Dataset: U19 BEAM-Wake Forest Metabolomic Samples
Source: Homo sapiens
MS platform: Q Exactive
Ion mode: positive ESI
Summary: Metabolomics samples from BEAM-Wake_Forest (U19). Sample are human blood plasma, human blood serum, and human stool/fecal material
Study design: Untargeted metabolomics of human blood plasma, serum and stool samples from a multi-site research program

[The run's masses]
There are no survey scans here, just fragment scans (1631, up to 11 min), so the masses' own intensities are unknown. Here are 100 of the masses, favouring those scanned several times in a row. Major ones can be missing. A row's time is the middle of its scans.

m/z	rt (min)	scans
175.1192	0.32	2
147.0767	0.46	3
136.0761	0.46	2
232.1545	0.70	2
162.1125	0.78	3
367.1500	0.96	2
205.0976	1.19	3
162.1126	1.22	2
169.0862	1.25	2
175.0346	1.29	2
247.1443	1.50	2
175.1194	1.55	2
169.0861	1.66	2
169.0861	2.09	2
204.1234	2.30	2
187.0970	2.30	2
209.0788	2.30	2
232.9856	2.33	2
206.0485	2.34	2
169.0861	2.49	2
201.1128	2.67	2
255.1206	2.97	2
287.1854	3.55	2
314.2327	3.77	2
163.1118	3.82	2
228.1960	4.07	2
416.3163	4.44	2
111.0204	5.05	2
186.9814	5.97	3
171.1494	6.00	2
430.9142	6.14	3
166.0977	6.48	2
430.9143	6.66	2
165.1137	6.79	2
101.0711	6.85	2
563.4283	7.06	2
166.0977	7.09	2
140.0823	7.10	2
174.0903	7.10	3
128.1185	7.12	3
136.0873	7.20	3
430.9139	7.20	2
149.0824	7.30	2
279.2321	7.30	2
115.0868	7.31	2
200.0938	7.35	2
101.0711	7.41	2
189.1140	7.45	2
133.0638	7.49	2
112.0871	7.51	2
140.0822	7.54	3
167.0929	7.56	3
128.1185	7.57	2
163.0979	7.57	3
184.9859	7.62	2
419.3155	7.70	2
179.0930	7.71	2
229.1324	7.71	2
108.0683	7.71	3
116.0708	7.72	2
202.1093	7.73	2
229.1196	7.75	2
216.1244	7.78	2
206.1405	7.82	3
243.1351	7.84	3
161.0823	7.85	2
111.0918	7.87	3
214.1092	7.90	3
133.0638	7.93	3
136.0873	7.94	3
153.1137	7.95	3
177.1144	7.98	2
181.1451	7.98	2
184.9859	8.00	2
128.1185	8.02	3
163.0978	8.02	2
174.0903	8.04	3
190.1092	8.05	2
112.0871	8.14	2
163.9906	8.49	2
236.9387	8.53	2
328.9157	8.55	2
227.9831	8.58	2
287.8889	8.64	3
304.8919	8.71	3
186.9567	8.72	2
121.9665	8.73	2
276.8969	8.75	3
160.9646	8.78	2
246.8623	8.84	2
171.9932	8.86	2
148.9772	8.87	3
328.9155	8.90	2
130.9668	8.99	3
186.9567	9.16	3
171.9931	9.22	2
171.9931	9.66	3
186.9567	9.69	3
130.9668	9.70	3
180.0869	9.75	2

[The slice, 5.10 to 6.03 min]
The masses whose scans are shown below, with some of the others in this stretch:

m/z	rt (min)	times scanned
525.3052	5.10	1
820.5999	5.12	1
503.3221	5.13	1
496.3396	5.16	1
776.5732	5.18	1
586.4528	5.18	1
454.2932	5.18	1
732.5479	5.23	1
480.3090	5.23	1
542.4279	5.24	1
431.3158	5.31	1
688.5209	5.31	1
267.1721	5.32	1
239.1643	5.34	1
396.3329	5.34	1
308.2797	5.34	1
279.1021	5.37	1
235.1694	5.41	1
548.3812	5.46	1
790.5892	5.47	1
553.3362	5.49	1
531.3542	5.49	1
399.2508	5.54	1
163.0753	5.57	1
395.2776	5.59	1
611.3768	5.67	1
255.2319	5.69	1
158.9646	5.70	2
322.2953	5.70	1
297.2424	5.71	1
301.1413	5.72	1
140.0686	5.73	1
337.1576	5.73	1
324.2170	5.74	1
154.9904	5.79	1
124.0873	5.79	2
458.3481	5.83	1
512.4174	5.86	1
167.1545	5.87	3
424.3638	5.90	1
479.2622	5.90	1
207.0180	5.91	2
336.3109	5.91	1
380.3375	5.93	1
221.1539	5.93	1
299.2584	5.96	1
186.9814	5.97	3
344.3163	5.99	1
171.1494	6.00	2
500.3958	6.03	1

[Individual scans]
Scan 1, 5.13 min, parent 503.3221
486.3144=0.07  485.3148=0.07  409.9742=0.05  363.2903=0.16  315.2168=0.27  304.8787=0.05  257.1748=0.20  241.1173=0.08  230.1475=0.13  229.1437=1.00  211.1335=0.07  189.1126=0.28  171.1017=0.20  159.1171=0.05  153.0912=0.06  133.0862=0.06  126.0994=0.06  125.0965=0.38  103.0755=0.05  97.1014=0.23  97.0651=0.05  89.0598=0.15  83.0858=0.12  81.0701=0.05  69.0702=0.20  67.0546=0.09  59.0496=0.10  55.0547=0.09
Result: Likely formula C26H46O9 ([M+H]+, ion C26H47O9+). Confidence 0.77.
Peak formulas, by exact mass: m/z 363.2903 C23H39O3+; m/z 315.2168 C17H31O5+; m/z 257.1748 C14H25O4+; m/z 229.1437 C12H21O4+; m/z 211.1335 C12H19O3+; m/z 189.1126 C9H17O4+; m/z 171.1017 C9H15O3+; m/z 159.1171 C12H15+; m/z 153.0912 C9H13O2+; m/z 133.0862 C6H13O3+; m/z 125.0965 C8H13O+; m/z 103.0755 C5H11O2+; m/z 97.1014 C7H13+; m/z 97.0651 C6H9O+; m/z 89.0598 C4H9O2+; m/z 83.0858 C6H11+; m/z 81.0701 C6H9+; m/z 69.0702 C5H9+; m/z 67.0546 C5H7+; m/z 59.0496 C3H7O+; m/z 55.0547 C4H7+

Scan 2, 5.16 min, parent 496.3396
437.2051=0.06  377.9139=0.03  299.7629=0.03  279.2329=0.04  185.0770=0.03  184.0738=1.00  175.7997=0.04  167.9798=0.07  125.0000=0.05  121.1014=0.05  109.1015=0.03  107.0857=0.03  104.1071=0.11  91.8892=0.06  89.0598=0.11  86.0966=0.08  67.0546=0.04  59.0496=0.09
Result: Lipid: LPC 16:0 (C24H50NO7P, [M+H]+). Branching and the place of the chain on the backbone are not determined.
Peak formulas, by exact mass: m/z 184.0738 C5H15NO4P+; m/z 125.0000 C2H6O4P+; m/z 121.1014 C9H13+; m/z 104.1071 C5H14NO+; m/z 86.0966 C5H12N+; m/z 59.0496 C3H7O+

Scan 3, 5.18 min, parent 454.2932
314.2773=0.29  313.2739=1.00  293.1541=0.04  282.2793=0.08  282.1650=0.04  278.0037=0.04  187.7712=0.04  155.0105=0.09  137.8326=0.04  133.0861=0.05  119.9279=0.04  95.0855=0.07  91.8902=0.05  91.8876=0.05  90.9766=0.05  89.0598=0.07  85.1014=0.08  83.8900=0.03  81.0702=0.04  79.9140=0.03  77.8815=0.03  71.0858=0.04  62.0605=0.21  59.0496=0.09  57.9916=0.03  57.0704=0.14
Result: LPE 16:0, C21H44NO7P, [M+H]+; lysophosphatidylethanolamine by its class-specific fragments.
Peak formulas, by exact mass: m/z 313.2739 C19H37O3+; m/z 282.2793 C18H36NO+; m/z 155.0105 C3H8O5P+; m/z 133.0861 C6H13O3+; m/z 95.0855 C7H11+; m/z 89.0598 C4H9O2+; m/z 85.1014 C6H13+; m/z 81.0702 C6H9+; m/z 71.0858 C5H11+; m/z 62.0605 C2H8NO+; m/z 59.0496 C3H7O+; m/z 57.0704 C4H9+

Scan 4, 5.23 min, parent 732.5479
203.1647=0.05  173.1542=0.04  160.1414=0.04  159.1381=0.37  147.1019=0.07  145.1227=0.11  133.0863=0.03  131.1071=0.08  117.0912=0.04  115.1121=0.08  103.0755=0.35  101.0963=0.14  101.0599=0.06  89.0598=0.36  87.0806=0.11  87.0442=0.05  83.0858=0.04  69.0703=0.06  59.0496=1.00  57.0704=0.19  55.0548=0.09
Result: Likely formula C36H74O13 ([M+NH4]+, ion C36H78NO13+). Confidence 0.93. Likely class: Organooxygen compounds.
Peak formulas, by exact mass: m/z 203.1647 C11H23O3+; m/z 159.1381 C9H19O2+; m/z 147.1019 C7H15O3+; m/z 145.1227 C8H17O2+; m/z 131.1071 C7H15O2+; m/z 117.0912 C6H13O2+; m/z 115.1121 C7H15O+; m/z 103.0755 C5H11O2+; m/z 101.0963 C6H13O+; m/z 101.0599 C5H9O2+; m/z 89.0598 C4H9O2+; m/z 87.0806 C5H11O+; m/z 87.0442 C4H7O2+; m/z 83.0858 C6H11+; m/z 69.0703 C5H9+; m/z 59.0496 C3H7O+; m/z 57.0704 C4H9+; m/z 55.0548 C4H7+

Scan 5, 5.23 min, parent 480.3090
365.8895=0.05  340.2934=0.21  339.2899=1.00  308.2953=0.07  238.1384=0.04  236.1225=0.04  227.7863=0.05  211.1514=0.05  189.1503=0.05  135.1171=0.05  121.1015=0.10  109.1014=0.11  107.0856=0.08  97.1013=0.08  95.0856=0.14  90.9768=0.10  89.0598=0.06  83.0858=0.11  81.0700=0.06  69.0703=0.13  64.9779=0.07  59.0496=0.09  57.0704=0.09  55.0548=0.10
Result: Level 3: LPE 18:1 | C23H46NO7P | [M+H]+.
Peak formulas, by exact mass: m/z 339.2899 C21H39O3+; m/z 308.2953 C20H38NO+; m/z 135.1171 C10H15+; m/z 121.1015 C9H13+; m/z 109.1014 C8H13+; m/z 107.0856 C8H11+; m/z 97.1013 C7H13+; m/z 95.0856 C7H11+; m/z 89.0598 C4H9O2+; m/z 83.0858 C6H11+; m/z 81.0700 C6H9+; m/z 69.0703 C5H9+; m/z 59.0496 C3H7O+; m/z 57.0704 C4H9+; m/z 55.0548 C4H7+

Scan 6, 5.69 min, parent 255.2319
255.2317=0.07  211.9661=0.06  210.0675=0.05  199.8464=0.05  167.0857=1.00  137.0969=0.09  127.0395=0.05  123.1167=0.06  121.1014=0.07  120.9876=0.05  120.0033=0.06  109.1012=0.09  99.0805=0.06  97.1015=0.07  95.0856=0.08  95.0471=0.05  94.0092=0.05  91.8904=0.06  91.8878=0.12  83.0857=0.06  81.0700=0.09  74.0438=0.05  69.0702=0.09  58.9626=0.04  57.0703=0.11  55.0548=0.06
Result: Likely formula C16H30O2 ([M+H]+, ion C16H31O2+). Much of the strong signal is not assigned to this ion.

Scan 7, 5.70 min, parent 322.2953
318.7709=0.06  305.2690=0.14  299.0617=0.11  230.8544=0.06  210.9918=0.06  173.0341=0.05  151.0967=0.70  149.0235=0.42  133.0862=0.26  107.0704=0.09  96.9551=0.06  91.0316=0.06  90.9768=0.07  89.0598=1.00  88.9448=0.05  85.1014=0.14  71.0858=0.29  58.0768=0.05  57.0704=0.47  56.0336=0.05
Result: [M+NH4]+ of C17H36O4; probably 2-[2-(2-undecoxyethoxy)ethoxy]ethanol, CCCCCCCCCCCOCCOCCOCCO or a near isomer. Confidence 0.70. Likely class: Organooxygen compounds.
Peak formulas, by exact mass: m/z 305.2690 C17H37O4+ (NH3 lost); m/z 151.0967 C6H15O4+; m/z 107.0704 C4H11O3+; m/z 85.1014 C6H13+; m/z 71.0858 C5H11+; m/z 57.0704 C4H9+

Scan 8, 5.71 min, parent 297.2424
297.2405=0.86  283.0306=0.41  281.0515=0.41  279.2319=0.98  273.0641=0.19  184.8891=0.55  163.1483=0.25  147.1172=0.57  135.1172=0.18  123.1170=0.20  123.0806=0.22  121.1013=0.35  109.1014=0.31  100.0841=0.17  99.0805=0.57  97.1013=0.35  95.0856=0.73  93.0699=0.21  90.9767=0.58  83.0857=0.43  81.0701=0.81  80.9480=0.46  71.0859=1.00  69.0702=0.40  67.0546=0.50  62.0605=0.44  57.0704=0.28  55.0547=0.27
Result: Neutral losses: H2O to 279.2319. Fragments with one fitting formula: 163.1483 C12H19+, 135.1172 C10H15+, 123.1170 C9H15+, 123.0806 C8H11O+, 121.1013 C9H13+, 109.1014 C8H13+, 99.0805 C6H11O+, 97.1013 C7H13+, 95.0856 C7H11+, 93.0699 C7H9+, 83.0857 C6H11+, 81.0701 C6H9+, 71.0859 C5H11+, 69.0702 C5H9+, 67.0546 C5H7+, 62.0605 C2H8NO+, 57.0704 C4H9+, 55.0547 C4H7+.

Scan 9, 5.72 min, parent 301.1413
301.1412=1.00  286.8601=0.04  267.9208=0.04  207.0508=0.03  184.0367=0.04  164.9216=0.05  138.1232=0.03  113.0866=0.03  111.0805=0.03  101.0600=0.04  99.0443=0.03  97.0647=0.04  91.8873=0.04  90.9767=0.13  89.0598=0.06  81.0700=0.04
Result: Tentative composition C16H22NaO4+. A better scan would help confirm this.

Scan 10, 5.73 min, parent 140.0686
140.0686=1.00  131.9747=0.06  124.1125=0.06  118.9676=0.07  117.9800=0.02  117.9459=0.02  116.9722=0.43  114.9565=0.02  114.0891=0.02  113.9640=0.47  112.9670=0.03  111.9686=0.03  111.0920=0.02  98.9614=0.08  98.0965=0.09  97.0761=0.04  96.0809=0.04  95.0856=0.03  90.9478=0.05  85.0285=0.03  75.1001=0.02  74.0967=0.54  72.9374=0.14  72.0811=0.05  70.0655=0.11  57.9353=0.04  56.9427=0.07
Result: Fragments with one fitting formula: 72.0811 C4H10N+, 70.0655 C4H8N+.

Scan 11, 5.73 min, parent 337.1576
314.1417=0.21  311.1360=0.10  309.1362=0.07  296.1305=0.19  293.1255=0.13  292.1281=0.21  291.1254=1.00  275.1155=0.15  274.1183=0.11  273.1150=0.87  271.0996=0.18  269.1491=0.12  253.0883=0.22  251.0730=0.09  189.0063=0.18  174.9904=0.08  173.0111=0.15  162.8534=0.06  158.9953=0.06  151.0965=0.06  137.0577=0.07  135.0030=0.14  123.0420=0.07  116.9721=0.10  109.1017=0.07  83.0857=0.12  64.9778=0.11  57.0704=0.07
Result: Fragments with one fitting formula: 151.0965 C6H15O4+, 109.1017 C8H13+, 83.0857 C6H11+, 57.0704 C4H9+.

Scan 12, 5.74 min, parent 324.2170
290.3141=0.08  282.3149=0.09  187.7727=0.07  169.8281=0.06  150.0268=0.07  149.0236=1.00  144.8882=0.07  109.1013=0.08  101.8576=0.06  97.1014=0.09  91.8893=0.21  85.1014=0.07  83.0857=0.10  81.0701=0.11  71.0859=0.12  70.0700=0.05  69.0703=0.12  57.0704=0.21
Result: Likely formula C18H26O4 ([M+NH4]+, ion C18H30NO4+). Confidence 0.82.
Peak formulas, by exact mass: m/z 149.0236 C8H5O3+; m/z 109.1013 C8H13+; m/z 97.1014 C7H13+; m/z 85.1014 C6H13+; m/z 83.0857 C6H11+; m/z 81.0701 C6H9+; m/z 71.0859 C5H11+; m/z 69.0703 C5H9+; m/z 57.0704 C4H9+

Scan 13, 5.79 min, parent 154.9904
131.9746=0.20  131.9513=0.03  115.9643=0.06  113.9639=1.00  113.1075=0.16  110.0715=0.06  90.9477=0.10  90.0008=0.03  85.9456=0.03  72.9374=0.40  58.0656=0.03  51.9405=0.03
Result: Reads as inorganic or metal-containing ion. Confidence 0.80.

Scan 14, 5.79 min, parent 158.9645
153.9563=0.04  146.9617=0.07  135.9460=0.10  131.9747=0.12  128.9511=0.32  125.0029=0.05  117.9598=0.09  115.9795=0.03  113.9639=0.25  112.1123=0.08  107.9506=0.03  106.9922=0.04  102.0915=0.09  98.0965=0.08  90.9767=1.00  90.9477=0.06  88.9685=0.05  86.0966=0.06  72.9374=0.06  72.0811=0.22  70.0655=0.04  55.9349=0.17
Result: Reads as salt cluster ion. A better scan would help confirm this. Confidence 0.78.

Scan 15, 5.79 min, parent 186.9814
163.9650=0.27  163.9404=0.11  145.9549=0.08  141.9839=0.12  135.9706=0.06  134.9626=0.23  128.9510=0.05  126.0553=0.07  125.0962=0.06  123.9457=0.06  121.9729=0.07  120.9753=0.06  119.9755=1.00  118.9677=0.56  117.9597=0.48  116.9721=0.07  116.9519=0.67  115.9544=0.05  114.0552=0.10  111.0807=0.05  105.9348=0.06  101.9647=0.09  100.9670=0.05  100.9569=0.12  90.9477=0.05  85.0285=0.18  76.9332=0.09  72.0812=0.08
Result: Reads as inorganic or metal-containing ion. Confidence 0.80.

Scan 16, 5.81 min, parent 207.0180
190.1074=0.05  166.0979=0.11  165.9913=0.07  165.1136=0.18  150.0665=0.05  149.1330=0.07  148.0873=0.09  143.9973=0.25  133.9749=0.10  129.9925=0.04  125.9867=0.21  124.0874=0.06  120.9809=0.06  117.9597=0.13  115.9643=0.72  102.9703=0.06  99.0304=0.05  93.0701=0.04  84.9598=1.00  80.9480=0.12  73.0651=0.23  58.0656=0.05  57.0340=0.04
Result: Reads as inorganic or metal-containing ion. Confidence 0.80.

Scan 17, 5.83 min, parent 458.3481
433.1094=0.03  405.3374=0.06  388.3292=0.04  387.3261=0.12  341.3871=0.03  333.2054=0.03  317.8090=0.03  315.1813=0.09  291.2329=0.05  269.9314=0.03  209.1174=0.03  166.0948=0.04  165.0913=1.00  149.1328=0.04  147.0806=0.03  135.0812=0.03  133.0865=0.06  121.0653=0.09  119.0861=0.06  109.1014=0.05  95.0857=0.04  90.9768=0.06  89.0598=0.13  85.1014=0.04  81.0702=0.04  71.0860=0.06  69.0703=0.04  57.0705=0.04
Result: Likely formula C25H44O6 ([M+NH4]+, ion C25H48NO6+). Confidence 0.92.
Peak formulas, by exact mass: m/z 315.1813 C16H27O6+; m/z 165.0913 C10H13O2+; m/z 149.1328 C11H17+; m/z 121.0653 C8H9O+; m/z 119.0861 C9H11+; m/z 109.1014 C8H13+; m/z 85.1014 C6H13+; m/z 81.0702 C6H9+; m/z 71.0860 C5H11+
Structure candidates for C25H44O6 [M+NH4]+, most likely first: 0.27 CCCCCCC(C)(C)c1ccc(OCCOCCOCCOCCOCCO)cc1; 0.25 CCCCCCCCCc1ccc(OCCOCCOCCOCCOCCO)cc1; 0.48 other

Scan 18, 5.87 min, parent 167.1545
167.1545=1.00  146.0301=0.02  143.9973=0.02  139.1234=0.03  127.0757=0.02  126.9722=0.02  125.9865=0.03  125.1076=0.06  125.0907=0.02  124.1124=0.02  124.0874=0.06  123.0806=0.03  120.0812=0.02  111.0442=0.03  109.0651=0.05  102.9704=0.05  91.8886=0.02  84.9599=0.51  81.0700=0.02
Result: Tentative composition C10H19N2+. The call may need more than this one scan.

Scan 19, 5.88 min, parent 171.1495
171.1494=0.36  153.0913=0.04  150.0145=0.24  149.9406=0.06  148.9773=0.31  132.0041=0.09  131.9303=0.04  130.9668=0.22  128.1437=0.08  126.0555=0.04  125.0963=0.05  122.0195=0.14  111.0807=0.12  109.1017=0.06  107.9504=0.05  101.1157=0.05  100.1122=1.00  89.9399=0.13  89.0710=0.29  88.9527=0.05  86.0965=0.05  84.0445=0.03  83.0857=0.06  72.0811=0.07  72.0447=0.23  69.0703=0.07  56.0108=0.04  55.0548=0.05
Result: Likely formula C9H18N2O ([M+H]+, ion C9H19N2O+). Confidence 0.83.
Peak formulas, by exact mass: m/z 171.1494 C9H19N2O+ (precursor); m/z 128.1437 C8H18N+ (HNCO lost); m/z 125.0963 C8H13O+ (CH6N2 lost); m/z 111.0807 C7H11O+ (C2H8N2 lost); m/z 109.1017 C8H13+ (CH6N2O lost); m/z 100.1122 C6H14N+ (C3H5NO lost); m/z 89.0710 C3H9N2O+ (C6H10 lost); m/z 86.0965 C5H12N+ (C4H7NO lost); m/z 83.0857 C6H11+ (C3H8N2O lost); m/z 72.0811 C4H10N+ (C5H9NO lost); m/z 72.0447 C3H6NO+ (C6H13N lost); m/z 69.0703 C5H9+; m/z 55.0548 C4H7+

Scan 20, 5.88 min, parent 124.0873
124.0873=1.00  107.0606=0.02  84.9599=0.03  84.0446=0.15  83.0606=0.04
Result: Tentative composition C6H10N3+.

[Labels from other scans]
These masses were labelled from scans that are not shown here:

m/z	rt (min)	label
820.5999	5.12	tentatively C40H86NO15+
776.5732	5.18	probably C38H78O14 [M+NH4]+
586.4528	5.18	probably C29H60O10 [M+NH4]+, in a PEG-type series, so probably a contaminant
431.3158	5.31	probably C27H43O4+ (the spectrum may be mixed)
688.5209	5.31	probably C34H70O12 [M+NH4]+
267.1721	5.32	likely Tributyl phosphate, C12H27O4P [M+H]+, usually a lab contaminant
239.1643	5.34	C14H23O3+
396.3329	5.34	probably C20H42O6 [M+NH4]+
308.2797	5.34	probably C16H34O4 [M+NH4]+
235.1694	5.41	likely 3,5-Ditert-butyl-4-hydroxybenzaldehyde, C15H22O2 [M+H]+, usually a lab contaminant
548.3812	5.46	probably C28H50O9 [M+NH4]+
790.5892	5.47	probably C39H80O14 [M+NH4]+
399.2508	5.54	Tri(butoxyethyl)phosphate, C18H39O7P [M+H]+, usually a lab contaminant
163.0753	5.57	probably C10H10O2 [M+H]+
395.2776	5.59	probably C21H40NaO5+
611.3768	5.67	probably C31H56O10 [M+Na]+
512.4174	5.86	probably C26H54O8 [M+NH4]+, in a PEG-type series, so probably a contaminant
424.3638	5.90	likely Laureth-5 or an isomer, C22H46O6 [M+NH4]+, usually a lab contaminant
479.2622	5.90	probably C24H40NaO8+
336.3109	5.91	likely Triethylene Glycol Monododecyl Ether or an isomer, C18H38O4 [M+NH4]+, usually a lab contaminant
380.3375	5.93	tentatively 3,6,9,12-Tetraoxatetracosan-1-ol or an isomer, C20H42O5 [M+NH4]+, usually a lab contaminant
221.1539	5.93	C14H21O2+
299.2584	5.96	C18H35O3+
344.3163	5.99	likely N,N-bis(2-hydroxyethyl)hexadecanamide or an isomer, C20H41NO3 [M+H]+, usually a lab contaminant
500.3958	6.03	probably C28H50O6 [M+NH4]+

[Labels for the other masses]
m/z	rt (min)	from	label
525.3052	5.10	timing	probably [M+Na]+ of the molecule that gives 503.3221 (C26H46O9)
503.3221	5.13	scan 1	probably C26H46O9 [M+H]+
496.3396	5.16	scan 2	LPC 16:0, C24H50NO7P [M+H]+
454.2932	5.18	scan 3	LPE 16:0, C21H44NO7P [M+H]+
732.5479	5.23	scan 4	probably C36H74O13 [M+NH4]+
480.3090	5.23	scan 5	LPE 18:1, C23H46NO7P [M+H]+
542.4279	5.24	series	likely a PEG-type polymer or detergent, one of a series with steps of C2H4O
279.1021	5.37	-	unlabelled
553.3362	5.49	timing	probably [M+Na]+ of the molecule that gives 548.3812 (C28H50O9)
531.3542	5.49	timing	probably [M+H]+ of the molecule that gives 548.3812 (C28H50O9)
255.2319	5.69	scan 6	probably C16H30O2 [M+H]+ (the spectrum may be mixed)
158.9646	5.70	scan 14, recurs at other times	probably a salt cluster ion (perhaps background, or a peak's tail)
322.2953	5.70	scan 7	likely 2-[2-(2-undecoxyethoxy)ethoxy]ethanol or an isomer, C17H36O4 [M+NH4]+, usually a lab contaminant
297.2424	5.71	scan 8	unlabelled
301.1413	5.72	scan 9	tentatively C16H22NaO4+
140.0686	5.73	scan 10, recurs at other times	unlabelled (perhaps background, or a peak's tail)
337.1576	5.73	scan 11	unlabelled
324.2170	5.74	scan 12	probably C18H26O4 [M+NH4]+
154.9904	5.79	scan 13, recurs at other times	probably an inorganic or metal-containing ion (perhaps background, or a peak's tail)
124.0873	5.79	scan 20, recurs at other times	tentatively C6H10N3+ (perhaps background, or a peak's tail)
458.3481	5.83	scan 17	probably C25H44O6 [M+NH4]+
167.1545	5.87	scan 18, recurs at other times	tentatively C10H19N2+ (perhaps background, or a peak's tail)
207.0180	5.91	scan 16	probably an inorganic or metal-containing ion
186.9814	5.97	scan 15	probably an inorganic or metal-containing ion
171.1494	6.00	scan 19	probably C9H18N2O [M+H]+

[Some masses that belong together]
- At 5.13 min, 2 masses probably come from one molecule, C26H46O9: 503.3221 [M+H]+ and 525.3052 [M+Na]+.
- At 5.46 min, 3 masses probably come from one molecule, C28H50O9: 548.3812 [M+NH4]+, 531.3542 [M+H]+ and 553.3362 [M+Na]+.